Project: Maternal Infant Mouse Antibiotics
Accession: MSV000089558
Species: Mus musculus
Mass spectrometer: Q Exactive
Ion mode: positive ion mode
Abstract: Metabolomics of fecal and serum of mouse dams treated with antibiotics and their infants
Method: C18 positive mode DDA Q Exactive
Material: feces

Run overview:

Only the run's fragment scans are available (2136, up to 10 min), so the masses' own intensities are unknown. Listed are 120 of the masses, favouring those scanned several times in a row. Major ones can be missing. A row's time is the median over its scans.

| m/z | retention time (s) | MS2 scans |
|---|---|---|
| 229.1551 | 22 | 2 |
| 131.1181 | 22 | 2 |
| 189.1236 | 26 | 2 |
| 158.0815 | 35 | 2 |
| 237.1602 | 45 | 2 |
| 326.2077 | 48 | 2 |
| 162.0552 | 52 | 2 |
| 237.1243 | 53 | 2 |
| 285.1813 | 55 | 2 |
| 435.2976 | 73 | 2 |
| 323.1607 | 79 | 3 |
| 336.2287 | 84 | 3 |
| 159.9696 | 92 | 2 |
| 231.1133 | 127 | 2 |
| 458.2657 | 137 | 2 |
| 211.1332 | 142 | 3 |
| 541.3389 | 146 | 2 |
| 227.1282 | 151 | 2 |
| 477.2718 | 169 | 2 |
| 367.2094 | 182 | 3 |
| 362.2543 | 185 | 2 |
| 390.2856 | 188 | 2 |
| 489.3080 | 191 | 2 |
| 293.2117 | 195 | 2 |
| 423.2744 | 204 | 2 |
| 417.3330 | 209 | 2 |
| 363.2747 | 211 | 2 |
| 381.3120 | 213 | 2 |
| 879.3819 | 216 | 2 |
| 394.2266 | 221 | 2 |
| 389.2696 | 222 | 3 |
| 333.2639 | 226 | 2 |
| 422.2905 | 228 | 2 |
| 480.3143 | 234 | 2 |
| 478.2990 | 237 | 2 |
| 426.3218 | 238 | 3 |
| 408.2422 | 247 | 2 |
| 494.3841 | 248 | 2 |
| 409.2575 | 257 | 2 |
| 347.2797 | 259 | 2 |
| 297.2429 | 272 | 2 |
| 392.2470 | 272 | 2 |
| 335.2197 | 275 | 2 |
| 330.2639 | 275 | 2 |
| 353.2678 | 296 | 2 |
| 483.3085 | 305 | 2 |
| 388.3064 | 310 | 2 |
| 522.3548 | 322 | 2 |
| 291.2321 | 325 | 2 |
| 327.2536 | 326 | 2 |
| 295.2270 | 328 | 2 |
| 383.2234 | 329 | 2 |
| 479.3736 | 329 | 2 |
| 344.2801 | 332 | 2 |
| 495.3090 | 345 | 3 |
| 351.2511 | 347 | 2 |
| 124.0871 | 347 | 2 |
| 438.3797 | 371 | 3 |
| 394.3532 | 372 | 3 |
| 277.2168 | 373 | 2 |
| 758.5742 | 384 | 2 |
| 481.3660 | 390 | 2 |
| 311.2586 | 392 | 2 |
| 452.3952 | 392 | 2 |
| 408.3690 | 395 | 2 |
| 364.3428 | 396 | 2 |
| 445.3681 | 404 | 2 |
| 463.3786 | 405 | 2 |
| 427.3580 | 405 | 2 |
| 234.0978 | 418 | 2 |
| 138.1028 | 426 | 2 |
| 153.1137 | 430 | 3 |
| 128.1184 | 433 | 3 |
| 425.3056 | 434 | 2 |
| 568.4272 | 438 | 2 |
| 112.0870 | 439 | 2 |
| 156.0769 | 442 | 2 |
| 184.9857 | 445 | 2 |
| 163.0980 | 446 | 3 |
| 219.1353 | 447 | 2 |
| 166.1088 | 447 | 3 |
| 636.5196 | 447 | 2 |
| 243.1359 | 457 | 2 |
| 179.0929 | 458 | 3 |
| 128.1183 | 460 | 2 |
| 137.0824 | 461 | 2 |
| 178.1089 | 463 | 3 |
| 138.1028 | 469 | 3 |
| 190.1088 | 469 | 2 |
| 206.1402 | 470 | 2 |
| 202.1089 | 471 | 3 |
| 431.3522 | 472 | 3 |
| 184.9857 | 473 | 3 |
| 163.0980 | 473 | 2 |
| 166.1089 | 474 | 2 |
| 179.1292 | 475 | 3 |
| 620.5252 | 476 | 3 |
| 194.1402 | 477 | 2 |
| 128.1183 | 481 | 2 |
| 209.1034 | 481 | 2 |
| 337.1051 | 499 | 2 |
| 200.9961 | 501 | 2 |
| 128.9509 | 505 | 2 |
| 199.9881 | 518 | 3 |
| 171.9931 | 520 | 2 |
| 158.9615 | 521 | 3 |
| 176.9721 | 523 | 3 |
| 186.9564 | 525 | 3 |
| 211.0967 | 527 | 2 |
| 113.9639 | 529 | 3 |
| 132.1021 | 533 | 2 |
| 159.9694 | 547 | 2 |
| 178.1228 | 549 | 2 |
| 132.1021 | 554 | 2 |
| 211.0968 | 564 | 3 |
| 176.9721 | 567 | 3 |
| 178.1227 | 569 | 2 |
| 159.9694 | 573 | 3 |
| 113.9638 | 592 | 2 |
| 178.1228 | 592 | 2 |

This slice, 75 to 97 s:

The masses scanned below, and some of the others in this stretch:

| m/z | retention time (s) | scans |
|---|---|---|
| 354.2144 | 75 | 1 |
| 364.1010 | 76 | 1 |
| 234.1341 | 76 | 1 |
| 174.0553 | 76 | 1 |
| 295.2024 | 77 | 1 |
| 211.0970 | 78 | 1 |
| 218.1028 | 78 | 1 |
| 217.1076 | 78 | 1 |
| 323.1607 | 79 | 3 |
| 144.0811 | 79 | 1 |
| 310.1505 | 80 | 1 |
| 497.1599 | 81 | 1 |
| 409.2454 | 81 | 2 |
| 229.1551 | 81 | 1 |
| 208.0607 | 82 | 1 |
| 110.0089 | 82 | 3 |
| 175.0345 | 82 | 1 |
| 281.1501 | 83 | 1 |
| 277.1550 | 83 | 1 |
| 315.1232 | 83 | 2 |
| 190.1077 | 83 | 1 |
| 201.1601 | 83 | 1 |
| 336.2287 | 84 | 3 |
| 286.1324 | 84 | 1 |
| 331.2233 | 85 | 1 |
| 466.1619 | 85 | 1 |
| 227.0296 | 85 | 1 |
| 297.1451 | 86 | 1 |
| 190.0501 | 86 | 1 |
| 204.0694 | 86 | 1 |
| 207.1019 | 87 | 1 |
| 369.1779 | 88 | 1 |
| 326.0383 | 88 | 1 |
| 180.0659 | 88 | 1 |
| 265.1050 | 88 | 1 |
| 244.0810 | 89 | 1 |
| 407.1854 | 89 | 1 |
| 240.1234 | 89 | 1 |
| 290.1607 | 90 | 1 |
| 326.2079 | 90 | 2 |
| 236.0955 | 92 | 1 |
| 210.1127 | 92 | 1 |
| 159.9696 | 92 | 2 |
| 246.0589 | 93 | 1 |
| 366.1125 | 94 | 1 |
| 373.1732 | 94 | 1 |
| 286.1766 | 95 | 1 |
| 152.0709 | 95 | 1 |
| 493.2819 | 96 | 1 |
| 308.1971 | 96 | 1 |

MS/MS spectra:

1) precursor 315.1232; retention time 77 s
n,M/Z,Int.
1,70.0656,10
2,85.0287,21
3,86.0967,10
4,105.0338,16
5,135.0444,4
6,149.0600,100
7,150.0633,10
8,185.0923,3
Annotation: By mass alone: 86.0967 C5H12N+, 85.0287 C4H5O2+, 70.0656 C4H8N+.

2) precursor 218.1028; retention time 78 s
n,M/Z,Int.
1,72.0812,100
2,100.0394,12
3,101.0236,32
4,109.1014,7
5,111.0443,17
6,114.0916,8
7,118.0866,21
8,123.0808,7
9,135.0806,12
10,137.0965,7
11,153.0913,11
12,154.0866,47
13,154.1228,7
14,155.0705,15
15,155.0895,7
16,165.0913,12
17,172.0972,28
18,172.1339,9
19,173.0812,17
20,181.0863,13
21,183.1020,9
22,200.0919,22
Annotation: [M+H]+ of C9H15NO5; best candidate, uncertain: 2-(3-carboxypropanoylamino)-3-methylbutanoic acid, CC(C)C(NC(=O)CCC(=O)O)C(=O)O. Confidence 0.66.
Peaks: 200.0919 C9H14NO4+ (H2O lost) | 173.0812 C8H13O4+ (CH3NO lost) | 172.0972 C8H14NO3+ (CH2O2 lost) | 155.0705 C8H11O3+ (CH5NO2 lost) | 154.0866 C8H12NO2+ (CH2O2 + H2O lost) | 123.0808 C8H11O+ (CH5NO4 lost) | 118.0866 C5H12NO2+ | 114.0916 C6H12NO+ | 111.0443 C6H7O2+ | 109.1014 C8H13+ | 101.0236 C4H5O3+ | 100.0394 C4H6NO2+ | 72.0812 C4H10N+
Structure candidates for C9H15NO5 [M+H]+, most likely first: 2-(3-carboxypropanoylamino)-3-methylbutanoic acid, CC(C)C(NC(=O)CCC(=O)O)C(=O)O: 0.66 | not listed: 0.34

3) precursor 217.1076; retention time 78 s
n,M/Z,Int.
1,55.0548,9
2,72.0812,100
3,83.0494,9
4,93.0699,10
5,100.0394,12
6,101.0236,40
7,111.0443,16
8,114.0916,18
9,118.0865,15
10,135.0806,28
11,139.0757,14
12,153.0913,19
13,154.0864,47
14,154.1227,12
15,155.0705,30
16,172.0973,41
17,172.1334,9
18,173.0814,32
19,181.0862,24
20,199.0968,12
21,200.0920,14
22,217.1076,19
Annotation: The ion is C10H17O5+. This scan alone may not settle the call. Much of the strong signal is not assigned to this ion.

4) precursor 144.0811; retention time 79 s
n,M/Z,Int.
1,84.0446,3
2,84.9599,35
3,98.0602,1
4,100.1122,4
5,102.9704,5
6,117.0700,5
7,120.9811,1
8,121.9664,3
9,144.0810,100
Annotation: Ion formula probably C10H10N+.

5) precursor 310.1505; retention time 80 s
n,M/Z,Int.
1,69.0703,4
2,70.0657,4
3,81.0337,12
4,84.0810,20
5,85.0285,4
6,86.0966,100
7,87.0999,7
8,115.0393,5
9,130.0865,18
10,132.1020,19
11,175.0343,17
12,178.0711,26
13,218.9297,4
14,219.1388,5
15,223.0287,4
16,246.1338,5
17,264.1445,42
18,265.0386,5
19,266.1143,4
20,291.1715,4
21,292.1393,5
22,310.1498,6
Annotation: C12H24NO8+; most likely C12H23NO8 as [M+H]+. No structure assigned. Confidence 0.96. Likely class: Carboxylic acids and derivatives.
Peaks: 310.1498 C12H24NO8+ (precursor) | 292.1393 C12H22NO7+ (H2O lost) | 264.1445 C11H22NO6+ (CH2O2 lost) | 246.1338 C11H20NO5+ (CH2O2 + H2O lost) | 178.0711 C6H12NO5+ | 132.1020 C6H14NO2+ | 130.0865 C6H12NO2+ | 115.0393 C5H7O3+ | 86.0966 C5H12N+ | 85.0285 C4H5O2+ | 84.0810 C5H10N+ | 81.0337 C5H5O+ | 70.0657 C4H8N+ | 69.0703 C5H9+
Structure candidates for C12H23NO8 [M+H]+, most likely first: CCC(C)C(NC(=O)C(O)C(O)C(O)C(O)CO)C(=O)O (in silico): 0.16 | CC(C)CC(NC(=O)C(O)C(O)C(O)C(O)CO)C(=O)O: 0.12 | not listed: 0.72

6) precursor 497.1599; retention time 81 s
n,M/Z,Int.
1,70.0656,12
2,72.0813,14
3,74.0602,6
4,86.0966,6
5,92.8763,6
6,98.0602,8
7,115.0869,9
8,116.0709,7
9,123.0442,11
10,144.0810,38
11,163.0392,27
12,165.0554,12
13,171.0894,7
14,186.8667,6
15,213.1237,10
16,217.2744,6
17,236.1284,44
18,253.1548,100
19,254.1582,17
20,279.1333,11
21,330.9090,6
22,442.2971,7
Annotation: By mass alone: 144.0810 C10H10N+, 123.0442 C7H7O2+, 116.0709 C5H10NO2+, 115.0869 C5H11N2O+, 98.0602 C5H8NO+, 86.0966 C5H12N+, 74.0602 C3H8NO+, 72.0813 C4H10N+, 70.0656 C4H8N+.

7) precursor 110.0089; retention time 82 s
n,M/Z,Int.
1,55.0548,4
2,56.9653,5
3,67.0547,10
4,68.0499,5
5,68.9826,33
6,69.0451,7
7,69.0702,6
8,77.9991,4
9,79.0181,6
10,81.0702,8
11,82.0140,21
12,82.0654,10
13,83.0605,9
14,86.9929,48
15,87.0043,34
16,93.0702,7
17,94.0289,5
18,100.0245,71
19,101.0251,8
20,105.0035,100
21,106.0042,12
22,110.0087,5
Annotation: Reads as magnesium adduct ion (MgC3H4NO2+). Confidence 0.96.

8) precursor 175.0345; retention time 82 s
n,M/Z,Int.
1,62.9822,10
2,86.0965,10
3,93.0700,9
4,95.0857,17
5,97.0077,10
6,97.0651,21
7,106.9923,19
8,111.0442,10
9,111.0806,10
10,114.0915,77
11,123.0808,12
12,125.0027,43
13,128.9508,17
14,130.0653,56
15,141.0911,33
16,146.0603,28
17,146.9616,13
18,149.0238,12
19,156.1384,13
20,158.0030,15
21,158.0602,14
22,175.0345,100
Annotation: Unknown.

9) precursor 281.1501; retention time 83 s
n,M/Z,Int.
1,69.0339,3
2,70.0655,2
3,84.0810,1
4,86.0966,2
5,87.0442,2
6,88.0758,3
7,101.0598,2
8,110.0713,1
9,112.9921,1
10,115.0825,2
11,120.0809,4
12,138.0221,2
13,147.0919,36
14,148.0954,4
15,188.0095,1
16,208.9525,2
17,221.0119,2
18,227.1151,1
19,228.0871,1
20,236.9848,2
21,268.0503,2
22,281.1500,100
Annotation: [M+H]+ of C14H20N2O4; a weak lead is COc1cc(C=CC(=O)NCC(O)CCN)ccc1O or something close to it. This scan alone may not settle the call. Confidence 0.51.
Peaks: 281.1500 C14H21N2O4+ (precursor) | 147.0919 C9H11N2+ | 120.0809 C8H10N+ | 101.0598 C5H9O2+ | 88.0758 C4H10NO+ | 87.0442 C4H7O2+ | 86.0966 C5H12N+ | 70.0655 C4H8N+ | 69.0339 C4H5O+
Structure candidates for C14H20N2O4 [M+H]+, most likely first: COc1cc(C=CC(=O)NCC(O)CCN)ccc1O: 0.33 | COc1cc(C=CC(O)=NCCC(O)CN)ccc1O: 0.09 | not listed: 0.58

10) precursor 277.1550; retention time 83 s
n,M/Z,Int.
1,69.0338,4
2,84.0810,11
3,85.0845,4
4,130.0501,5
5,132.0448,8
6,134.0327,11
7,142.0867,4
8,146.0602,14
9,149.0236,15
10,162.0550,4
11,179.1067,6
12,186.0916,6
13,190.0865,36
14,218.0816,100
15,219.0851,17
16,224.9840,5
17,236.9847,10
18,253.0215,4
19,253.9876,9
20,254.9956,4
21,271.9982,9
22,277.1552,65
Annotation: Ion formula probably C15H21N2O3+. Confidence 0.81.
Peaks: 277.1552 C15H21N2O3+ (precursor) | 218.0816 C12H12NO3+ (C3H9N lost) | 190.0865 C11H12NO2+ (C4H9NO lost) | 186.0916 C12H12NO+ (C3H9NO2 lost) | 179.1067 C11H15O2+ (C4H6N2O lost) | 162.0550 C9H8NO2+ | 149.0236 C8H5O3+ | 146.0602 C9H8NO+ | 142.0867 C7H12NO2+ | 132.0448 C8H6NO+ | 130.0501 C5H8NO3+ | 84.0810 C5H10N+ | 69.0338 C4H5O+
Structure candidates for C15H21N2O3 [M]+, most likely first: C[N+](C)(C)CCOC(=O)CC1C(=O)Nc2ccccc21 (in silico): 0.13 | not listed: 0.87

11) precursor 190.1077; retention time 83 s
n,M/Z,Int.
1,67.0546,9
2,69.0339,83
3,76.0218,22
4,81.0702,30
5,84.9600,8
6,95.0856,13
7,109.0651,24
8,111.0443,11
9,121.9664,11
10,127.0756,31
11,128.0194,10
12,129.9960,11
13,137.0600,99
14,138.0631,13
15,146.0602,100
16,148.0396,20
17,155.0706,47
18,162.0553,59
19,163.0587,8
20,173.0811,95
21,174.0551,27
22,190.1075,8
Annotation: The ion is C8H16NO4+. Confidence 0.98.
Peaks: 190.1075 C8H16NO4+ (precursor) | 173.0811 C8H13O4+ (NH3 lost) | 155.0706 C8H11O3+ (H2O + NH3 lost) | 137.0600 C8H9O2+ (2 H2O + NH3 lost) | 127.0756 C7H11O2+ (CH5NO2 lost) | 111.0443 C6H7O2+ | 109.0651 C7H9O+ | 95.0856 C7H11+ (CH5NO4 lost) | 81.0702 C6H9+ | 69.0339 C4H5O+ | 67.0546 C5H7+

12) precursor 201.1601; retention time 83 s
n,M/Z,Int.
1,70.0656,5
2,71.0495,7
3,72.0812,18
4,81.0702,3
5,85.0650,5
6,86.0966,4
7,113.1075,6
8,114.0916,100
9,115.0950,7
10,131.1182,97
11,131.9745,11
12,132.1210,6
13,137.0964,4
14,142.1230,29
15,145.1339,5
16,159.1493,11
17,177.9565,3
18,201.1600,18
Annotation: C10H21N2O2+; most likely C10H20N2O2 as [M+H]+. No structure assigned. Confidence 0.97.
Peaks: 201.1600 C10H21N2O2+ (precursor) | 159.1493 C8H19N2O+ (C2H2O lost) | 145.1339 C7H17N2O+ (C3H4O lost) | 142.1230 C8H16NO+ (C2H5NO lost) | 137.0964 C9H13O+ | 131.1182 C6H15N2O+ (C4H6O lost) | 114.0916 C6H12NO+ (C4H9NO lost) | 113.1075 C6H13N2+ (C4H8O2 lost) | 85.0650 C5H9O+ | 72.0812 C4H10N+ | 71.0495 C4H7O+ | 70.0656 C4H8N+

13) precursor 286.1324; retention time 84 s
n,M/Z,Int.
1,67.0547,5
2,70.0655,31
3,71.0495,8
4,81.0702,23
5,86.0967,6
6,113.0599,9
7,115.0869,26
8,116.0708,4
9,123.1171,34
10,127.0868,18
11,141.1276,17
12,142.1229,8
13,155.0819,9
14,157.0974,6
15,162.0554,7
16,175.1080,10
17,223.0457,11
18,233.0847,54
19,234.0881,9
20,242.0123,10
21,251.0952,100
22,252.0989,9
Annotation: Ion formula probably C10H24NO6S+. Confidence 0.70.
Peaks: 251.0952 C10H19O5S+ (H2O + NH3 lost) | 233.0847 C10H17O4S+ (2 H2O + NH3 lost) | 141.1276 C9H17O+ | 123.1171 C9H15+ | 113.0599 C6H9O2+ | 81.0702 C6H9+ | 71.0495 C4H7O+ | 67.0547 C5H7+

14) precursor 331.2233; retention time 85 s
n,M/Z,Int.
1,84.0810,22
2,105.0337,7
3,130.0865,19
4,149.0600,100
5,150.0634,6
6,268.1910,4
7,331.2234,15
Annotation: C16H31N2O5+ fits the precursor's mass; [M+H]+ of C16H30N2O5. Structure not assigned.
Peaks: 331.2234 C16H31N2O5+ (precursor) | 268.1910 C15H26NO3+ (CH5NO2 lost) | 149.0600 C9H9O2+ | 130.0865 C6H12NO2+ | 105.0337 C7H5O+ | 84.0810 C5H10N+

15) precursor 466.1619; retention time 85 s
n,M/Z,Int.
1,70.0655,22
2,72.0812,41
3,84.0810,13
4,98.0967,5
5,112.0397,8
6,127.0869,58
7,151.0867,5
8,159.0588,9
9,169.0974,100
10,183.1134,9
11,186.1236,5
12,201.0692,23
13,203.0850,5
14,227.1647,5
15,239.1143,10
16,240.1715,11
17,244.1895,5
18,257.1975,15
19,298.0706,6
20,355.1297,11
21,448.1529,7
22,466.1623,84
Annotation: By mass alone: 169.0974 C8H13N2O2+, 151.0867 C8H11N2O+, 127.0869 C6H11N2O+, 112.0397 C5H6NO2+, 98.0967 C6H12N+, 84.0810 C5H10N+, 72.0812 C4H10N+, 70.0655 C4H8N+. Commonly read as 70.0655 (proline immonium), though other structures fit.

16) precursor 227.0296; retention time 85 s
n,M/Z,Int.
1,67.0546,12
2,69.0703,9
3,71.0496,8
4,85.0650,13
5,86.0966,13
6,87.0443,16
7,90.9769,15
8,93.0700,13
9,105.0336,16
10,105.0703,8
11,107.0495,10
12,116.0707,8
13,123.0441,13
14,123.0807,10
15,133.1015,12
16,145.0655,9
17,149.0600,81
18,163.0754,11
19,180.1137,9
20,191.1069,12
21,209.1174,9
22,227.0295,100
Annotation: By mass alone: 123.0441 C7H7O2+.

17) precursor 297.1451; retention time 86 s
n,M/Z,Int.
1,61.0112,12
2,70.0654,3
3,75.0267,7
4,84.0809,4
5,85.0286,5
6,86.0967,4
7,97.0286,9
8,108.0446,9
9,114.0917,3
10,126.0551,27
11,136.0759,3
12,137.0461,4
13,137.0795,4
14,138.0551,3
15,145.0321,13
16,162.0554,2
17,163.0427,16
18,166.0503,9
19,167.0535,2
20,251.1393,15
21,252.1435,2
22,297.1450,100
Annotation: Ion formula probably C14H21N2O5+. This scan alone may not settle the call. Confidence 0.75.
Peaks: 297.1450 C14H21N2O5+ (precursor) | 251.1393 C13H19N2O3+ (CH2O2 lost) | 166.0503 C8H8NO3+ | 162.0554 C9H8NO2+ | 138.0551 C7H8NO2+ | 136.0759 C8H10NO+ | 126.0551 C6H8NO2+ | 114.0917 C6H12NO+ | 108.0446 C6H6NO+ | 97.0286 C5H5O2+ | 86.0967 C5H12N+ | 85.0286 C4H5O2+ | 84.0809 C5H10N+ | 70.0654 C4H8N+

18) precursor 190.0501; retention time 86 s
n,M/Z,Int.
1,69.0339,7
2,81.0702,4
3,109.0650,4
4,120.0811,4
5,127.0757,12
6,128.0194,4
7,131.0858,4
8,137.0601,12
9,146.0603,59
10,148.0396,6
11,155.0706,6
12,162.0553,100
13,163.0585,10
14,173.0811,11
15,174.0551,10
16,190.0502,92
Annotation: C10H8NO3+; most likely C10H7NO3 as [M+H]+. No structure assigned. This scan alone may not settle the call. Confidence 0.91.
Peaks: 190.0502 C10H8NO3+ (precursor) | 162.0553 C9H8NO2+ (CO lost) | 148.0396 C8H6NO2+ (C2H2O lost) | 146.0603 C9H8NO+ (CO2 lost) | 69.0339 C4H5O+

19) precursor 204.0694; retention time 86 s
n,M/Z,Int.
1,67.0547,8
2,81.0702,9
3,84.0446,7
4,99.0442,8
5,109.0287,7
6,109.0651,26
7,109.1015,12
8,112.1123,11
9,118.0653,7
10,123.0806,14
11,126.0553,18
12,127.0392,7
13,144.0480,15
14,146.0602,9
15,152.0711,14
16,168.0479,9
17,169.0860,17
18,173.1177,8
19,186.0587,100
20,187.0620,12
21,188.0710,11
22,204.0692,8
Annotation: The ion is C8H14NO3S+. Confidence 0.96.
Peaks: 204.0692 C8H14NO3S+ (precursor) | 186.0587 C8H12NO2S+ (H2O lost) | 168.0479 C8H10NOS+ (2 H2O lost) | 152.0711 C8H10NO2+ | 144.0480 C6H10NOS+ (C2H4O2 lost) | 127.0392 C6H7O3+ (C2H7NS lost) | 126.0553 C6H8NO2+ (C2H6OS lost) | 123.0806 C8H11O+ (H3NO2S lost) | 118.0653 C8H8N+ | 112.1123 C7H14N+ (CO3S lost) | 109.1015 C8H13+ (HNO3S lost) | 109.0651 C7H9O+ (CH5NO2S lost) | 109.0287 C6H5O2+ | 99.0442 C5H7O2+ | 84.0446 C4H6NO+ | 81.0702 C6H9+ | 67.0547 C5H7+

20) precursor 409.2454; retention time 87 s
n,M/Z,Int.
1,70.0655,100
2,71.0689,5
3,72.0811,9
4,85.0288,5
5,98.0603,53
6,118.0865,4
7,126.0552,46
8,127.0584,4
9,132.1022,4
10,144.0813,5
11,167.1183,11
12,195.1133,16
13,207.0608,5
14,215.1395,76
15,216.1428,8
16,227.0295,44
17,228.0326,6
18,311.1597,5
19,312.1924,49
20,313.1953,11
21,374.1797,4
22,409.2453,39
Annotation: C20H33N4O5+; most likely C20H32N4O5 as [M+H]+. No structure assigned. Confidence 0.97.
Peaks: 409.2453 C20H33N4O5+ (precursor) | 312.1924 C15H26N3O4+ (C5H7NO lost) | 311.1597 C15H23N2O5+ (C5H10N2 lost) | 215.1395 C10H19N2O3+ | 195.1133 C10H15N2O2+ | 167.1183 C9H15N2O+ | 144.0813 C10H10N+ | 132.1022 C6H14NO2+ | 126.0552 C6H8NO2+ | 98.0603 C5H8NO+ | 85.0288 C4H5O2+ | 72.0811 C4H10N+ | 70.0655 C4H8N+
Structure candidates for C20H32N4O5 [M+H]+, most likely first: CC(C)C(NC(=O)C1CCCN1C(=O)C1CCCN1C(=O)C1CCCN1)C(=O)O (in silico): 0.22 | not listed: 0.78

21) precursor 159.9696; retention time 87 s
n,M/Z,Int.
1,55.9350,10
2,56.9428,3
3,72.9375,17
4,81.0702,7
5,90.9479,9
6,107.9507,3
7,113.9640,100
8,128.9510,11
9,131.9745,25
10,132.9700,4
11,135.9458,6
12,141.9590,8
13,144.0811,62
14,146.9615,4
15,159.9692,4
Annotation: Reads as inorganic or metal-containing ion. Confidence 0.80.

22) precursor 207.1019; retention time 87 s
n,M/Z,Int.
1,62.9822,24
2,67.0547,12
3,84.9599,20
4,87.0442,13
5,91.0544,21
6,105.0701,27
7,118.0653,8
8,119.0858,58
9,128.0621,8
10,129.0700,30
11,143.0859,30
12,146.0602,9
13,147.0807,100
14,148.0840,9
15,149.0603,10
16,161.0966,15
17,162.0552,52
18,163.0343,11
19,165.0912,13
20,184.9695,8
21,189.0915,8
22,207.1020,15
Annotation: The ion is C12H15O3+. Confidence 1.00.
Peaks: 207.1020 C12H15O3+ (precursor) | 189.0915 C12H13O2+ (H2O lost) | 165.0912 C10H13O2+ (C2H2O lost) | 161.0966 C11H13O+ (CH2O2 lost) | 149.0603 C9H9O2+ (C3H6O lost) | 147.0807 C10H11O+ (C2H4O2 lost) | 143.0859 C11H11+ (CH2O2 + H2O lost) | 129.0700 C10H9+ (C2H6O3 lost) | 119.0858 C9H11+ (C3H4O3 lost) | 105.0701 C8H9+ | 91.0544 C7H7+ | 87.0442 C4H7O2+ | 67.0547 C5H7+
Structure candidates for C12H14O3 [M+H]+, most likely first: CC(=O)C=CC=CC=CC1CCC(=O)O1 (in silico): 0.06 | 1,5,5a,6,7,8a,9,9a-octahydroazuleno[6,7-b]furan-2,8-dione, O=C1CC2CC3C(=O)CCC3CC=C2O1: 0.06 | not listed: 0.88

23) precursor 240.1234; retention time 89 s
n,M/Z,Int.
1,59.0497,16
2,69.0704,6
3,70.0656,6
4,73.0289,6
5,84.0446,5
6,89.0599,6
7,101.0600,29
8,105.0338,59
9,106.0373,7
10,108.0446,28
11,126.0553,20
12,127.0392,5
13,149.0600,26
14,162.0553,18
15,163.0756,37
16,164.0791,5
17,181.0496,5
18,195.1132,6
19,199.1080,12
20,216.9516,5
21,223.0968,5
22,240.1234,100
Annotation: Ion formula probably C12H18NO4+. Confidence 0.74.
Peaks: 240.1234 C12H18NO4+ (precursor) | 223.0968 C12H15O4+ (NH3 lost) | 181.0496 C9H9O4+ (C3H9N lost) | 163.0756 C10H11O2+ (C2H7NO2 lost) | 162.0553 C9H8NO2+ | 149.0600 C9H9O2+ (C3H9NO2 lost) | 127.0392 C6H7O3+ | 126.0553 C6H8NO2+ | 108.0446 C6H6NO+ | 105.0338 C7H5O+ | 101.0600 C5H9O2+ | 89.0599 C4H9O2+ | 84.0446 C4H6NO+ | 73.0289 C3H5O2+ | 70.0656 C4H8N+ | 69.0704 C5H9+ | 59.0497 C3H7O+

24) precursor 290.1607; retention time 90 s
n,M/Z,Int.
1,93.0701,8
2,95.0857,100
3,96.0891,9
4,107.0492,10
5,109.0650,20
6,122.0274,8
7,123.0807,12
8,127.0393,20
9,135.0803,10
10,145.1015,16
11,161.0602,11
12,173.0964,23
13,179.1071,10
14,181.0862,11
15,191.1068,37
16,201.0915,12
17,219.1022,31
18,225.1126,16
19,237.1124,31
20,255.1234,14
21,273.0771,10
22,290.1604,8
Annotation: C13H24NO6+; most likely C13H20O6 as [M+NH4]+. No structure assigned. Confidence 0.96.
Peaks: 290.1604 C13H24NO6+ (precursor) | 255.1234 C13H19O5+ (H2O + NH3 lost) | 237.1124 C13H17O4+ (2 H2O + NH3 lost) | 225.1126 C12H17O4+ | 219.1022 C13H15O3+ | 201.0915 C13H13O2+ | 191.1068 C12H15O2+ | 181.0862 C10H13O3+ | 179.1071 C11H15O2+ | 173.0964 C12H13O+ | 161.0602 C10H9O2+ | 145.1015 C11H13+ | 135.0803 C9H11O+ | 127.0393 C6H7O3+ | 123.0807 C8H11O+ | 109.0650 C7H9O+ | 107.0492 C7H7O+ | 95.0857 C7H11+ | 93.0701 C7H9+

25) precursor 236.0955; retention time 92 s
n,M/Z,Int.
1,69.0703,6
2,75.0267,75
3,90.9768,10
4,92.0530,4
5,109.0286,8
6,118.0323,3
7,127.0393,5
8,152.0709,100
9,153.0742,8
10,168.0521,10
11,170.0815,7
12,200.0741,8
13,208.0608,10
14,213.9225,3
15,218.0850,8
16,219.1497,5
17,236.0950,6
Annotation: The ion is C9H18NO4S+. Confidence 0.97.
Peaks: 236.0950 C9H18NO4S+ (precursor) | 218.0850 C9H16NO3S+ (H2O lost) | 200.0741 C9H14NO2S+ (2 H2O lost) | 170.0815 C8H12NO3+ | 152.0709 C8H10NO2+ | 127.0393 C6H7O3+ | 109.0286 C6H5O2+ | 75.0267 C3H7S+ | 69.0703 C5H9+

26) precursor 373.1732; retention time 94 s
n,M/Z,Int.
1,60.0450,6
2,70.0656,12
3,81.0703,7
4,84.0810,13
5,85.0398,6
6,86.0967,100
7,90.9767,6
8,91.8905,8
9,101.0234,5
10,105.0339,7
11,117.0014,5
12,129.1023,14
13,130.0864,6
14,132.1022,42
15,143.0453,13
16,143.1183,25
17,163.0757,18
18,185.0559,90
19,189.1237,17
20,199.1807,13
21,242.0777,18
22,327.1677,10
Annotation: Losses from the precursor: CH2O2 to 327.1677. By mass alone: 143.1183 C7H15N2O+, 143.0453 C5H7N2O3+, 132.1022 C6H14NO2+, 130.0864 C6H12NO2+, 129.1023 C6H13N2O+, 101.0234 C4H5O3+, 86.0967 C5H12N+, 85.0398 C3H5N2O+, 84.0810 C5H10N+, 81.0703 C6H9+, 70.0656 C4H8N+. Commonly read as 86.0967 (leucine or isoleucine immonium), though other structures fit. Formula candidates: C15H25N4O7+, score 0.18.

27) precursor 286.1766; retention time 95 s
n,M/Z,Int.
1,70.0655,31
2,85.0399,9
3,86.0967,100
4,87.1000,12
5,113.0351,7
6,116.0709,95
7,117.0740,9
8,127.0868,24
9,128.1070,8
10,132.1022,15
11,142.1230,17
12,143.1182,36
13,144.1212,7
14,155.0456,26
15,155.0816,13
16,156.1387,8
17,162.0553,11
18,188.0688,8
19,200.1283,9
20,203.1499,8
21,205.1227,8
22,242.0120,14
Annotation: C13H24N3O4+; most likely C13H23N3O4 as [M+H]+. No structure assigned. This scan alone may not settle the call. Confidence 0.78.
Peaks: 200.1283 C10H18NO3+ (C3H6N2O lost) | 156.1387 C9H18NO+ | 155.0816 C7H11N2O2+ | 155.0456 C6H7N2O3+ | 143.1182 C7H15N2O+ | 142.1230 C8H16NO+ | 132.1022 C6H14NO2+ | 128.1070 C7H14NO+ | 127.0868 C6H11N2O+ | 116.0709 C5H10NO2+ | 113.0351 C4H5N2O2+ | 86.0967 C5H12N+ | 85.0399 C3H5N2O+ | 70.0655 C4H8N+
Structure candidates for C13H23N3O4 [M+H]+, most likely first: Pro-Gly-Ile, CCC(C)C(NC(=O)CNC(=O)C1CCCN1)C(=O)O: 0.28 | Leu-Pro-Gly, CC(C)CC(N)C(=O)N1CCCC1C(=O)NCC(=O)O: 0.03 | Gly-Pro-Leu, CC(C)CC(NC(=O)C1CCCN1C(=O)CN)C(=O)O: 0.03 | not listed: 0.66

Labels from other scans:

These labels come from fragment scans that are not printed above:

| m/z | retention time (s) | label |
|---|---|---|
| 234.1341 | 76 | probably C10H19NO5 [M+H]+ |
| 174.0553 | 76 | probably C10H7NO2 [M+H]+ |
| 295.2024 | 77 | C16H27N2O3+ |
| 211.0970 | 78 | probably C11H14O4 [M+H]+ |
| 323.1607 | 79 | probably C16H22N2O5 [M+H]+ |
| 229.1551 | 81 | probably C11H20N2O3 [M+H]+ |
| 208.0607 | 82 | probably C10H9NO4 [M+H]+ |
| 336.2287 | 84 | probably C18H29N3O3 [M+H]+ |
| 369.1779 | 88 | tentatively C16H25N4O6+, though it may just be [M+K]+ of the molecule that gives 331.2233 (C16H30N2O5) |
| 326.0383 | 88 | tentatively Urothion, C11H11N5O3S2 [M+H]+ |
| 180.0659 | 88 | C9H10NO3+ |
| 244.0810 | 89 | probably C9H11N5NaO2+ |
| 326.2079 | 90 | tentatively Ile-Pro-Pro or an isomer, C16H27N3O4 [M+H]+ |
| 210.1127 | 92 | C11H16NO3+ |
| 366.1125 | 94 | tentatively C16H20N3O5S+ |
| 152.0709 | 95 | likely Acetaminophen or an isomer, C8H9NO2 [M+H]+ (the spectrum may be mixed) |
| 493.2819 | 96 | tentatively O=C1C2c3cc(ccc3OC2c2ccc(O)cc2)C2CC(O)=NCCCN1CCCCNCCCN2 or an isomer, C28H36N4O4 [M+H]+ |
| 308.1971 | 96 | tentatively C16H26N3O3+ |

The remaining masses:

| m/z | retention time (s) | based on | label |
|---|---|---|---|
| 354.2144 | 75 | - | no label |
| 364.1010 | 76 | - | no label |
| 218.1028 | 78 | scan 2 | tentatively 2-(3-carboxypropanoylamino)-3-methylbutanoic acid, C9H15NO5 [M+H]+ |
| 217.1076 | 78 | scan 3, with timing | probably [M+H-NH3]+ of the molecule that gives 234.1341 (C10H19NO5) |
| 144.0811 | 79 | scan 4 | tentatively C10H10N+ |
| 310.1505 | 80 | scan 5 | probably C12H23NO8 [M+H]+ |
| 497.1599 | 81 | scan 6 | no label |
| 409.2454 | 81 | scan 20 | probably C20H32N4O5 [M+H]+ |
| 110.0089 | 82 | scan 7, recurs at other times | probably a magnesium adduct ion (perhaps background, or a peak's tail) |
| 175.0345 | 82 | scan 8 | no label |
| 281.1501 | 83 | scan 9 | tentatively COc1cc(C=CC(=O)NCC(O)CCN)ccc1O or an isomer, C14H20N2O4 [M+H]+ |
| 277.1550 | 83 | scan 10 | tentatively C15H21N2O3+ |
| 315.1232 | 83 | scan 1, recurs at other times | no label (perhaps background, or a peak's tail) |
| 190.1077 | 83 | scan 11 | C8H16NO4+ |
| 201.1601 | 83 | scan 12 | probably C10H20N2O2 [M+H]+ |
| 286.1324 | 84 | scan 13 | tentatively C10H24NO6S+ |
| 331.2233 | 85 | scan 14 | probably C16H30N2O5 [M+H]+ |
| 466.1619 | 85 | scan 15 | no label |
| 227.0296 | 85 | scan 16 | no label |
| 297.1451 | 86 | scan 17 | tentatively C14H21N2O5+ |
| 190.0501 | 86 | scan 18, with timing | probably [M+H-H2O]+ of the molecule that gives 208.0607 (C10H9NO4) |
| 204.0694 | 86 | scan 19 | C8H14NO3S+ |
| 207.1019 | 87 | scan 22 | C12H15O3+ |
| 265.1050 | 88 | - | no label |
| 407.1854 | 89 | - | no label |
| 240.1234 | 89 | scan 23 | tentatively C12H18NO4+ |
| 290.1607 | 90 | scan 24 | probably C13H20O6 [M+NH4]+ |
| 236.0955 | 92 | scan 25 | C9H18NO4S+ |
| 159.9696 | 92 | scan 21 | probably an inorganic or metal-containing ion |
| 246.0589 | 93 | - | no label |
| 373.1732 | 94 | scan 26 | no label |
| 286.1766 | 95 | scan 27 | probably C13H23N3O4 [M+H]+ |

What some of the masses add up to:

- At 76 s, 2 masses probably come from one molecule, C10H19NO5: 234.1341 [M+H]+ and 217.1076 [M+H-NH3]+.
- At 82 s, 2 masses probably come from one molecule, C10H9NO4: 208.0607 [M+H]+ and 190.0501 [M+H-H2O]+.